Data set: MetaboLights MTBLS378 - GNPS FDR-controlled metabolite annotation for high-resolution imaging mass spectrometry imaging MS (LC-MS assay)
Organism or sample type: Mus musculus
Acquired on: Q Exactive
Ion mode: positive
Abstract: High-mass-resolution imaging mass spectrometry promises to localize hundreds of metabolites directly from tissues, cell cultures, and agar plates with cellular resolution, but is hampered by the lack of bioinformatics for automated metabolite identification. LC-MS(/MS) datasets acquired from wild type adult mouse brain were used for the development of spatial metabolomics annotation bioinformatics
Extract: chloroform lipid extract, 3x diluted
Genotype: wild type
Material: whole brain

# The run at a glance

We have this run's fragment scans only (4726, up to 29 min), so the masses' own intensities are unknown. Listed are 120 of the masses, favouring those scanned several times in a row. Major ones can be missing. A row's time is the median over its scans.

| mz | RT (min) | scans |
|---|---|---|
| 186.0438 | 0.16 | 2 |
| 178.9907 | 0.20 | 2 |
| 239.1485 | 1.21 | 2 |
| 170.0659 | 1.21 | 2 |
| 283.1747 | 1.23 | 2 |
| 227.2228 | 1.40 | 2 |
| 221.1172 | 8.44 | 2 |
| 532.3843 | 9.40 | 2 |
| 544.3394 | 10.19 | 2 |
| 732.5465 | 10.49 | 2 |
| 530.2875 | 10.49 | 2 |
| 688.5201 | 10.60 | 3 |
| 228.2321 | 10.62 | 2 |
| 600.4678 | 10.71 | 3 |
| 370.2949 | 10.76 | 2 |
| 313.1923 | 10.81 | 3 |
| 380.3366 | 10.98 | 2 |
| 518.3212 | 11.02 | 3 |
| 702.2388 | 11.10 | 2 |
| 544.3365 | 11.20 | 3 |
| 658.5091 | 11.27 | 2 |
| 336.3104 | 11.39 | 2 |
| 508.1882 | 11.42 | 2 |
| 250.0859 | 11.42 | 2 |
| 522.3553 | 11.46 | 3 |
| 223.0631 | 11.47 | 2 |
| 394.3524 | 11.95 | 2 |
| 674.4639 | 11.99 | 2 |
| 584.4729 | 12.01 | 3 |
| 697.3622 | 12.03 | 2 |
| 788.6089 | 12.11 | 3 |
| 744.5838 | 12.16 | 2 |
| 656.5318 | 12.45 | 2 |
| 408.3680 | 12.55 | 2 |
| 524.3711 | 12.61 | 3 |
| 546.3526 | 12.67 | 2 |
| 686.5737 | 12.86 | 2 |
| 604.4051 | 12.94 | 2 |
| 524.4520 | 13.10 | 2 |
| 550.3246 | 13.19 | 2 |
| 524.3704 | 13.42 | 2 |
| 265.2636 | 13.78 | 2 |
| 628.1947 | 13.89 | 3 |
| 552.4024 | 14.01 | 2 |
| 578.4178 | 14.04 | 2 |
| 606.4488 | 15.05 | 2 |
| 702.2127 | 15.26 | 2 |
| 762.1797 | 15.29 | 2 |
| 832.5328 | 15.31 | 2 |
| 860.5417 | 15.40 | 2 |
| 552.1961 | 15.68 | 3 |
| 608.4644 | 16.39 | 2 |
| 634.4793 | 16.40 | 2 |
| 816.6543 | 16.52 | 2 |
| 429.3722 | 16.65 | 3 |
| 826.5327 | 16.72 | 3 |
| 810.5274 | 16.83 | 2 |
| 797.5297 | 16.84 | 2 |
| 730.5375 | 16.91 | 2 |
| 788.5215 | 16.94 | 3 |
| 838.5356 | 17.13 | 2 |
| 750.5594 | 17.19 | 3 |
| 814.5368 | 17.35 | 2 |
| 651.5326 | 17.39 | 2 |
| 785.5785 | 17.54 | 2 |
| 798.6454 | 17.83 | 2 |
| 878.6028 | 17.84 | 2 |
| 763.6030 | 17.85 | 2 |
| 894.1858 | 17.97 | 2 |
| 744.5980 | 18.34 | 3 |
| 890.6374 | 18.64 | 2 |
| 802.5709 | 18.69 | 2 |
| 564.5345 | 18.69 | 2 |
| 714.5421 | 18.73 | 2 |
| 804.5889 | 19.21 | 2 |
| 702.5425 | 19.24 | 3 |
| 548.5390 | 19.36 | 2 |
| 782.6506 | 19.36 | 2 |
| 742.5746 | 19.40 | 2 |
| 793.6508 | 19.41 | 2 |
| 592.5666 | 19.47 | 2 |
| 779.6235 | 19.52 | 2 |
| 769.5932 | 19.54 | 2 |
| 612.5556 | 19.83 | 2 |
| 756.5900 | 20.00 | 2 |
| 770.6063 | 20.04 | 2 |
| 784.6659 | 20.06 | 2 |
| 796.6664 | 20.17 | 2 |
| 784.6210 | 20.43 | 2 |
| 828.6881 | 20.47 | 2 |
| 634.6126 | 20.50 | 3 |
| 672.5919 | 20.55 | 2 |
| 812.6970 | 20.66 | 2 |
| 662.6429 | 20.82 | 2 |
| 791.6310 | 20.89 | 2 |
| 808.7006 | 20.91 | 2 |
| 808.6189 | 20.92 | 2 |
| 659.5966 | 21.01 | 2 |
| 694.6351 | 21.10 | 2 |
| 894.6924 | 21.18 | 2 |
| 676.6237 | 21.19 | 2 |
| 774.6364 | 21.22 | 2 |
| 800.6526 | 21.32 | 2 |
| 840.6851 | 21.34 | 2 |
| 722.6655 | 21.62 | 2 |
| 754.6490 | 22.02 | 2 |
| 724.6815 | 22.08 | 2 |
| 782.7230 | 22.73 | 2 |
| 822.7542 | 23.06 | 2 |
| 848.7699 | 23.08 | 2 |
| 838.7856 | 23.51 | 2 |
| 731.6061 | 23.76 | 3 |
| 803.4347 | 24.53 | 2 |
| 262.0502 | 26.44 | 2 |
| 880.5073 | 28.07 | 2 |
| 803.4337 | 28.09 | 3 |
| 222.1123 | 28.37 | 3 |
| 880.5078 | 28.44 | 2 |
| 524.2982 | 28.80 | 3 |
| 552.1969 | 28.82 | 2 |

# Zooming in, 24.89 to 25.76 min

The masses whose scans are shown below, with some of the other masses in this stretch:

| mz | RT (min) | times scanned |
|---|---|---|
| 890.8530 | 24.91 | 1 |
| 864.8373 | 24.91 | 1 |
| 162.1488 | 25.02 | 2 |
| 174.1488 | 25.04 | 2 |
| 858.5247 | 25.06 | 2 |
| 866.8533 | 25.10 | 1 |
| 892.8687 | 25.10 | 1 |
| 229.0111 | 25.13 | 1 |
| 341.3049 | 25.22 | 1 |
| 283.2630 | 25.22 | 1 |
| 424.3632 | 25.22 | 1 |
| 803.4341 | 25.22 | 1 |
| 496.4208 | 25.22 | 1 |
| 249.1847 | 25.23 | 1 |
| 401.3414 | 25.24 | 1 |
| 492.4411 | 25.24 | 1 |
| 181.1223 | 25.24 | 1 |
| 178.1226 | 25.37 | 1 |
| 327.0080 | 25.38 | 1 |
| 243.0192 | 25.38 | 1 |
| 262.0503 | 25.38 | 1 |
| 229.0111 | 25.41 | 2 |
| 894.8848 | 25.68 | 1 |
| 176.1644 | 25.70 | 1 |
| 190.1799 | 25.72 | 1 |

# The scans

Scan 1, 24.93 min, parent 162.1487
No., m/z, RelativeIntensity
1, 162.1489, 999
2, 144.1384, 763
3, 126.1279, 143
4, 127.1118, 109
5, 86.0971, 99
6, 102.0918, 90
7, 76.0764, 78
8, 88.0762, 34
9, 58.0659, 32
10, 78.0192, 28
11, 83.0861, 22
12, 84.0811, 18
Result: The ion is C8H20NO2+. Confidence 0.99.
Annotated peaks: m/z 58.0659 C3H8N+; m/z 76.0764 C3H10NO+; m/z 86.0971 C5H12N+; m/z 88.0762 C4H10NO+; m/z 102.0918 C5H12NO+; m/z 126.1279 C8H16N+; m/z 127.1118 C8H15O+; m/z 144.1384 C8H18NO+; m/z 162.1489 C8H20NO2+ (precursor)

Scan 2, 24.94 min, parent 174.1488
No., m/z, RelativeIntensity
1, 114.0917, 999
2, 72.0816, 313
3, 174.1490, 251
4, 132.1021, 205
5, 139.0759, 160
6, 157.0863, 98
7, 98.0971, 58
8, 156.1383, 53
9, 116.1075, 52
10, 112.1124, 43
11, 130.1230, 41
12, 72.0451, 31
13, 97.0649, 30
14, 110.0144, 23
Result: Ion C9H20NO2+, likely [M+H]+ of C9H19NO2; structure open. Confidence 0.97.
Chance of each structure for C9H19NO2 [M+H]+: 0.14 CC(=O)CC(C)NC(C)(C)CO (in silico); 0.86 other
Annotated peaks: m/z 72.0816 C4H10N+; m/z 98.0971 C6H12N+; m/z 112.1124 C7H14N+; m/z 114.0917 C6H12NO+; m/z 116.1075 C6H14NO+; m/z 130.1230 C7H16NO+; m/z 132.1021 C6H14NO2+; m/z 156.1383 C9H18NO+; m/z 174.1490 C9H20NO2+ (precursor)

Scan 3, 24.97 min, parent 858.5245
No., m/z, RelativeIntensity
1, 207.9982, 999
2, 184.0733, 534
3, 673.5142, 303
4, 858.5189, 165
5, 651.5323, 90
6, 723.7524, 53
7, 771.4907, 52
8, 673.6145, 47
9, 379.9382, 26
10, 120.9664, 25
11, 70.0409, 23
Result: Ion C46H78NNaO10P+, likely [M+Na]+ of C46H78NO10P; structure open. Confidence 0.94. Likely class: Glycerophospholipids.
Annotated peaks: m/z 207.9982 C3H8NNaO6P+; m/z 858.5189 C46H78NNaO10P+ (precursor)

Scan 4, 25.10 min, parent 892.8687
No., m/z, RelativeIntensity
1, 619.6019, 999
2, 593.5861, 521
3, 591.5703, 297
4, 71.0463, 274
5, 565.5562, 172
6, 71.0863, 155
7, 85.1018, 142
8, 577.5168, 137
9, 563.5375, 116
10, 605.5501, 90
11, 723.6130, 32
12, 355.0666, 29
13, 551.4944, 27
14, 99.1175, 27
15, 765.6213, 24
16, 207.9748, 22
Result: Tentative composition C57H114NO5+.
Annotated peaks: m/z 71.0863 C5H11+; m/z 85.1018 C6H13+; m/z 563.5375 C37H71O3+; m/z 565.5562 C37H73O3+; m/z 591.5703 C39H75O3+; m/z 593.5861 C39H77O3+; m/z 619.6019 C41H79O3+

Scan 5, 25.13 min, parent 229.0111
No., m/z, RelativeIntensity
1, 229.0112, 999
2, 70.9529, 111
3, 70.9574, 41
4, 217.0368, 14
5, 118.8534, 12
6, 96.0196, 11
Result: Reads as inorganic or metal-containing ion. Confidence 0.65.

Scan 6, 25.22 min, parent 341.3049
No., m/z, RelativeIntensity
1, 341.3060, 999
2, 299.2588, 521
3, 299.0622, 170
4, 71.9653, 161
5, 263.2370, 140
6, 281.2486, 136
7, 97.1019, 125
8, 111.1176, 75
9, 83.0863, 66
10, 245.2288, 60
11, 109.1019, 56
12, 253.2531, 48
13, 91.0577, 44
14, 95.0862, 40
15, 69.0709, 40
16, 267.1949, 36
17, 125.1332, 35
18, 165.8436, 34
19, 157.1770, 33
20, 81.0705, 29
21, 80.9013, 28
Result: Ion C21H41O3+, likely [M+H]+ of C21H40O3; structure open. Confidence 0.84.
Annotated peaks: m/z 81.0705 C6H9+; m/z 83.0863 C6H11+; m/z 95.0862 C7H11+; m/z 97.1019 C7H13+; m/z 109.1019 C8H13+; m/z 111.1176 C8H15+; m/z 125.1332 C9H17+; m/z 253.2531 C17H33O+; m/z 263.2370 C18H31O+; m/z 281.2486 C18H33O2+; m/z 299.2588 C18H35O3+; m/z 341.3060 C21H41O3+ (precursor)

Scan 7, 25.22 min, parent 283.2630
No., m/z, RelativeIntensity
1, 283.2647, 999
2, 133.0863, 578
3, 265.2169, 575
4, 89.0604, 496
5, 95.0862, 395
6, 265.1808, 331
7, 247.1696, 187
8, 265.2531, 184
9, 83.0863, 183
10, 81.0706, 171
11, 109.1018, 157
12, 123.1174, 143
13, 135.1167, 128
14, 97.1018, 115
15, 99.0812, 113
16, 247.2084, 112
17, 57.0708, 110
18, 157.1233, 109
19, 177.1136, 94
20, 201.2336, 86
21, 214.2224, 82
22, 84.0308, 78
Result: The ion is C18H35O2+. Confidence 0.90.
Annotated peaks: m/z 57.0708 C4H9+; m/z 81.0706 C6H9+; m/z 83.0863 C6H11+; m/z 95.0862 C7H11+; m/z 97.1018 C7H13+; m/z 99.0812 C6H11O+; m/z 109.1018 C8H13+; m/z 123.1174 C9H15+; m/z 135.1167 C10H15+; m/z 157.1233 C9H17O2+; m/z 265.2531 C18H33O+; m/z 283.2647 C18H35O2+ (precursor)

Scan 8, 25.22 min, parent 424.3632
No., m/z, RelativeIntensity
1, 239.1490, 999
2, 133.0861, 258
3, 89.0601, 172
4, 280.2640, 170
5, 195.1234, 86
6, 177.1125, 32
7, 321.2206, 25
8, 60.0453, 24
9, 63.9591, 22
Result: [M+NH4]+ of C22H46O6; probably Laureth-5, CCCCCCCCCCCCOCCOCCOCCOCCOCCO or a near isomer. Confidence 0.75. Likely class: Organooxygen compounds.
Chance of each structure for C22H46O6 [M+NH4]+: 0.17 Laureth-5, CCCCCCCCCCCCOCCOCCOCCOCCOCCO; 0.17 CCCCCCCCCCC(C)OCCOCCOCCOCCOCCO; 0.66 other
Annotated peaks: m/z 195.1234 C8H19O5+; m/z 239.1490 C10H23O6+

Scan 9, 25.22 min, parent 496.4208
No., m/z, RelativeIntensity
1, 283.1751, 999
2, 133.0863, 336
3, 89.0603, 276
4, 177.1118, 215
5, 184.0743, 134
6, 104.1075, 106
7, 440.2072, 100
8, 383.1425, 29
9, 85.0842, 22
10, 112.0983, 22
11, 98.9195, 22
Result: Ion C26H58NO7+, likely [M+NH4]+ of C26H54O7; structure open. Confidence 0.91. Likely class: Organooxygen compounds.
Chance of each structure for C26H54O7 [M+NH4]+: 0.24 3,6,9,12,15,18-Hexaoxadotriacontan-1-ol, CCCCCCCCCCCCCCOCCOCCOCCOCCOCCOCCO; 0.07 CCCCCCCCCCCCC(C)OCCOCCOCCOCCOCCOCCO (in silico); 0.69 other
Annotated peaks: m/z 283.1751 C12H27O7+

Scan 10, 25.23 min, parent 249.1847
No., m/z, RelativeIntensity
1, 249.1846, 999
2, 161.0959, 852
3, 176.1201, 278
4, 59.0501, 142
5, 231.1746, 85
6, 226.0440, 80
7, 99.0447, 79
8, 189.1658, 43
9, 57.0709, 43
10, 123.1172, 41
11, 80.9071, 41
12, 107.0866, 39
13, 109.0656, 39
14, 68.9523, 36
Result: Ion C16H25O2+, likely [M+H]+ of C16H24O2; structure open. Confidence 0.86.
Annotated peaks: m/z 59.0501 C3H7O+; m/z 99.0447 C5H7O2+; m/z 109.0656 C7H9O+; m/z 123.1172 C9H15+; m/z 161.0959 C11H13O+; m/z 176.1201 C12H16O+•; m/z 231.1746 C16H23O+; m/z 249.1846 C16H25O2+ (precursor)

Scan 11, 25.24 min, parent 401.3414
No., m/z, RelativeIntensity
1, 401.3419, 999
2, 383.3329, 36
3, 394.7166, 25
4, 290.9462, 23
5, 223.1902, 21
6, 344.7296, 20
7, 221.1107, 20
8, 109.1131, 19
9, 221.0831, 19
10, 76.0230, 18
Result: Tentative composition C27H45O2+.

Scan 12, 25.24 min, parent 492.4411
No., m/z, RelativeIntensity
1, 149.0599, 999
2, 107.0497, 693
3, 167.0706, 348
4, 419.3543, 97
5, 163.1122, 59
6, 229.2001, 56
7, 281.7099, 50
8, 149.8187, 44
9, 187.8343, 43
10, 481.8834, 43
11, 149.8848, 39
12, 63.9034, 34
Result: Tentatively octadecyl 3-(3-tert-butyl-4-hydroxyphenyl)propanoate, CCCCCCCCCCCCCCCCCCOC(=O)CCc1ccc(O)c(C(C)(C)C)c1 or a related isomer (C31H54O3, [M+NH4]+). Confidence 0.52. Likely class: Fatty Acyls.
Chance of each structure for C31H54O3 [M+NH4]+: 0.40 octadecyl 3-(3-tert-butyl-4-hydroxyphenyl)propanoate, CCCCCCCCCCCCCCCCCCOC(=O)CCc1ccc(O)c(C(C)(C)C)c1; 0.04 tetradecyl 3-(3,5-ditert-butyl-4-hydroxyphenyl)propanoate, CCCCCCCCCCCCCCOC(=O)CCc1cc(C(C)(C)C)c(O)c(C(C)(C)C)c1; 0.56 other
Annotated peaks: m/z 107.0497 C7H7O+; m/z 149.0599 C9H9O2+; m/z 163.1122 C11H15O+; m/z 167.0706 C9H11O3+

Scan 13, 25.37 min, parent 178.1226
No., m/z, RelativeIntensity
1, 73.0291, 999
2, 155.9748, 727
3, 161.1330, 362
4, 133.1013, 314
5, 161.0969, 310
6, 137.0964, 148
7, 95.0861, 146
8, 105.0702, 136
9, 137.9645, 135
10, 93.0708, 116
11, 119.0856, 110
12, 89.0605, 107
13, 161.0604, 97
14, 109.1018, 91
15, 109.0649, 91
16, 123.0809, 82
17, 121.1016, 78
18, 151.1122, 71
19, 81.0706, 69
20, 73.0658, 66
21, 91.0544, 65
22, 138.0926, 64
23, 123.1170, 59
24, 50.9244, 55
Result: Tentative composition C11H16NO+. The call may need more than this one scan. Much of the strong signal is not assigned to this ion.

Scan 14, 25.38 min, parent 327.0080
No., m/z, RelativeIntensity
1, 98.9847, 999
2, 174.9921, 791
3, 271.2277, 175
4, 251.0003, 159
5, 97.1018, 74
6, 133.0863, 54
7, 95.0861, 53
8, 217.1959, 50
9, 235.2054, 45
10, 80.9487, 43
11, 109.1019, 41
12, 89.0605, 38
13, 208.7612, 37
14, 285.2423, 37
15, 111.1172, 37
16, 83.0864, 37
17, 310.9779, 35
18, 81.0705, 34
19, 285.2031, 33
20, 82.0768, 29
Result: Ion C9H19Cl3O4P+, likely [M+H]+ of C9H18Cl3O4P; structure open.

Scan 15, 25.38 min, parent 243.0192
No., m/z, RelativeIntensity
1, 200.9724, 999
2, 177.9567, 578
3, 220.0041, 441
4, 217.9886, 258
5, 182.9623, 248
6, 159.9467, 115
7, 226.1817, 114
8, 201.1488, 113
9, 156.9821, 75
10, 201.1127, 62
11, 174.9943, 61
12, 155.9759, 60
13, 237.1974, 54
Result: Reads as inorganic or metal-containing ion. Confidence 0.80.

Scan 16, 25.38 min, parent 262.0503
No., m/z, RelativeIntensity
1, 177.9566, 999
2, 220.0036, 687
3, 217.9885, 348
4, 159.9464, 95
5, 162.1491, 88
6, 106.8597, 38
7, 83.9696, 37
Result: Reads as inorganic or metal-containing ion. Confidence 0.80.

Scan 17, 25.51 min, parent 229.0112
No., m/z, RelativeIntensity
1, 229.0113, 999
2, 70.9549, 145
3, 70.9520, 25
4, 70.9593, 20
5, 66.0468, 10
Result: Reads as inorganic or metal-containing ion. Confidence 0.65.

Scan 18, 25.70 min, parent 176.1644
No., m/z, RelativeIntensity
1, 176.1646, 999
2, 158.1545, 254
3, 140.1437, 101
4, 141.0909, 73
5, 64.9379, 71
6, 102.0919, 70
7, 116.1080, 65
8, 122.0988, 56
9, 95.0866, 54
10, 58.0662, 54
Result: Ion C9H22NO2+, likely [M+H]+ of C9H21NO2; structure open. Confidence 0.94.
Annotated peaks: m/z 102.0919 C5H12NO+; m/z 140.1437 C9H18N+; m/z 158.1545 C9H20NO+; m/z 176.1646 C9H22NO2+ (precursor)

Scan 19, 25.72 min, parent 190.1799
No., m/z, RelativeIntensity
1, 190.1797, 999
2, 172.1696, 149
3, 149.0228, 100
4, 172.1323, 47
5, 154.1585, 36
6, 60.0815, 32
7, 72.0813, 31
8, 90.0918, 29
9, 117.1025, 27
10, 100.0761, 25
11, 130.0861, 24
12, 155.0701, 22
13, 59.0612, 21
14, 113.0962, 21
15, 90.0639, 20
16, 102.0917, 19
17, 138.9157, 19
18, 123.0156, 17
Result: Tentative composition C10H24NO2+. Confidence 0.88.
Annotated peaks: m/z 60.0815 C3H10N+; m/z 72.0813 C4H10N+; m/z 90.0918 C4H12NO+; m/z 100.0761 C5H10NO+; m/z 102.0917 C5H12NO+; m/z 113.0962 C7H13O+; m/z 154.1585 C10H20N+; m/z 172.1696 C10H22NO+; m/z 190.1797 C10H24NO2+ (precursor)

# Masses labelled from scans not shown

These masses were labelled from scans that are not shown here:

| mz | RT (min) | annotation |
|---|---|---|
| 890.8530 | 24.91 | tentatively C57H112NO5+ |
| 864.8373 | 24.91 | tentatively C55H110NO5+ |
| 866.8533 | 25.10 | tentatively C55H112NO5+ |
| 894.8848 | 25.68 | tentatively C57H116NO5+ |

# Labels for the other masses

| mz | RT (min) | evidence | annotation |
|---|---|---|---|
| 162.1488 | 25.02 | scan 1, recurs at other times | C8H20NO2+ (perhaps background, or a peak's tail) |
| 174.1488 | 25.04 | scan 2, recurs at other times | probably C9H19NO2 [M+H]+ (perhaps background, or a peak's tail) |
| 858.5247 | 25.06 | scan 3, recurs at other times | probably C46H78NO10P [M+Na]+ (perhaps background, or a peak's tail) |
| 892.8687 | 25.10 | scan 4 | tentatively C57H114NO5+ |
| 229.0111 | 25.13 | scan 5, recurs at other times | probably an inorganic or metal-containing ion (perhaps background, or a peak's tail) |
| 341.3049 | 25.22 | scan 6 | probably C21H40O3 [M+H]+ |
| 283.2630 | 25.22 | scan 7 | C18H35O2+ |
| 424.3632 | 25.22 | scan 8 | likely Laureth-5 or an isomer, C22H46O6 [M+NH4]+, usually a lab contaminant |
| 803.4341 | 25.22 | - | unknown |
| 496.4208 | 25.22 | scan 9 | probably C26H54O7 [M+NH4]+ |
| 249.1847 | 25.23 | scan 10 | probably C16H24O2 [M+H]+ |
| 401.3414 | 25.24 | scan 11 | tentatively C27H45O2+ |
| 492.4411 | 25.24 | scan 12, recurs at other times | tentatively octadecyl 3-(3-tert-butyl-4-hydroxyphenyl)propanoate or an isomer, C31H54O3 [M+NH4]+, usually a lab contaminant (perhaps background, or a peak's tail) |
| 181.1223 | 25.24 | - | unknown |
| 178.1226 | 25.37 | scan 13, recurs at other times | tentatively C11H16NO+ (the spectrum may be mixed) (perhaps background, or a peak's tail) |
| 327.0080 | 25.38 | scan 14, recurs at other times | probably C9H18Cl3O4P [M+H]+ (perhaps background, or a peak's tail) |
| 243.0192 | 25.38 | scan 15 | probably an inorganic or metal-containing ion |
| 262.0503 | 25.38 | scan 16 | probably an inorganic or metal-containing ion |
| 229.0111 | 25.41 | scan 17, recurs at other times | probably an inorganic or metal-containing ion (perhaps background, or a peak's tail) |
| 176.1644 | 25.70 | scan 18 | probably C9H21NO2 [M+H]+ |
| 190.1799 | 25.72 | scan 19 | tentatively C10H24NO2+ |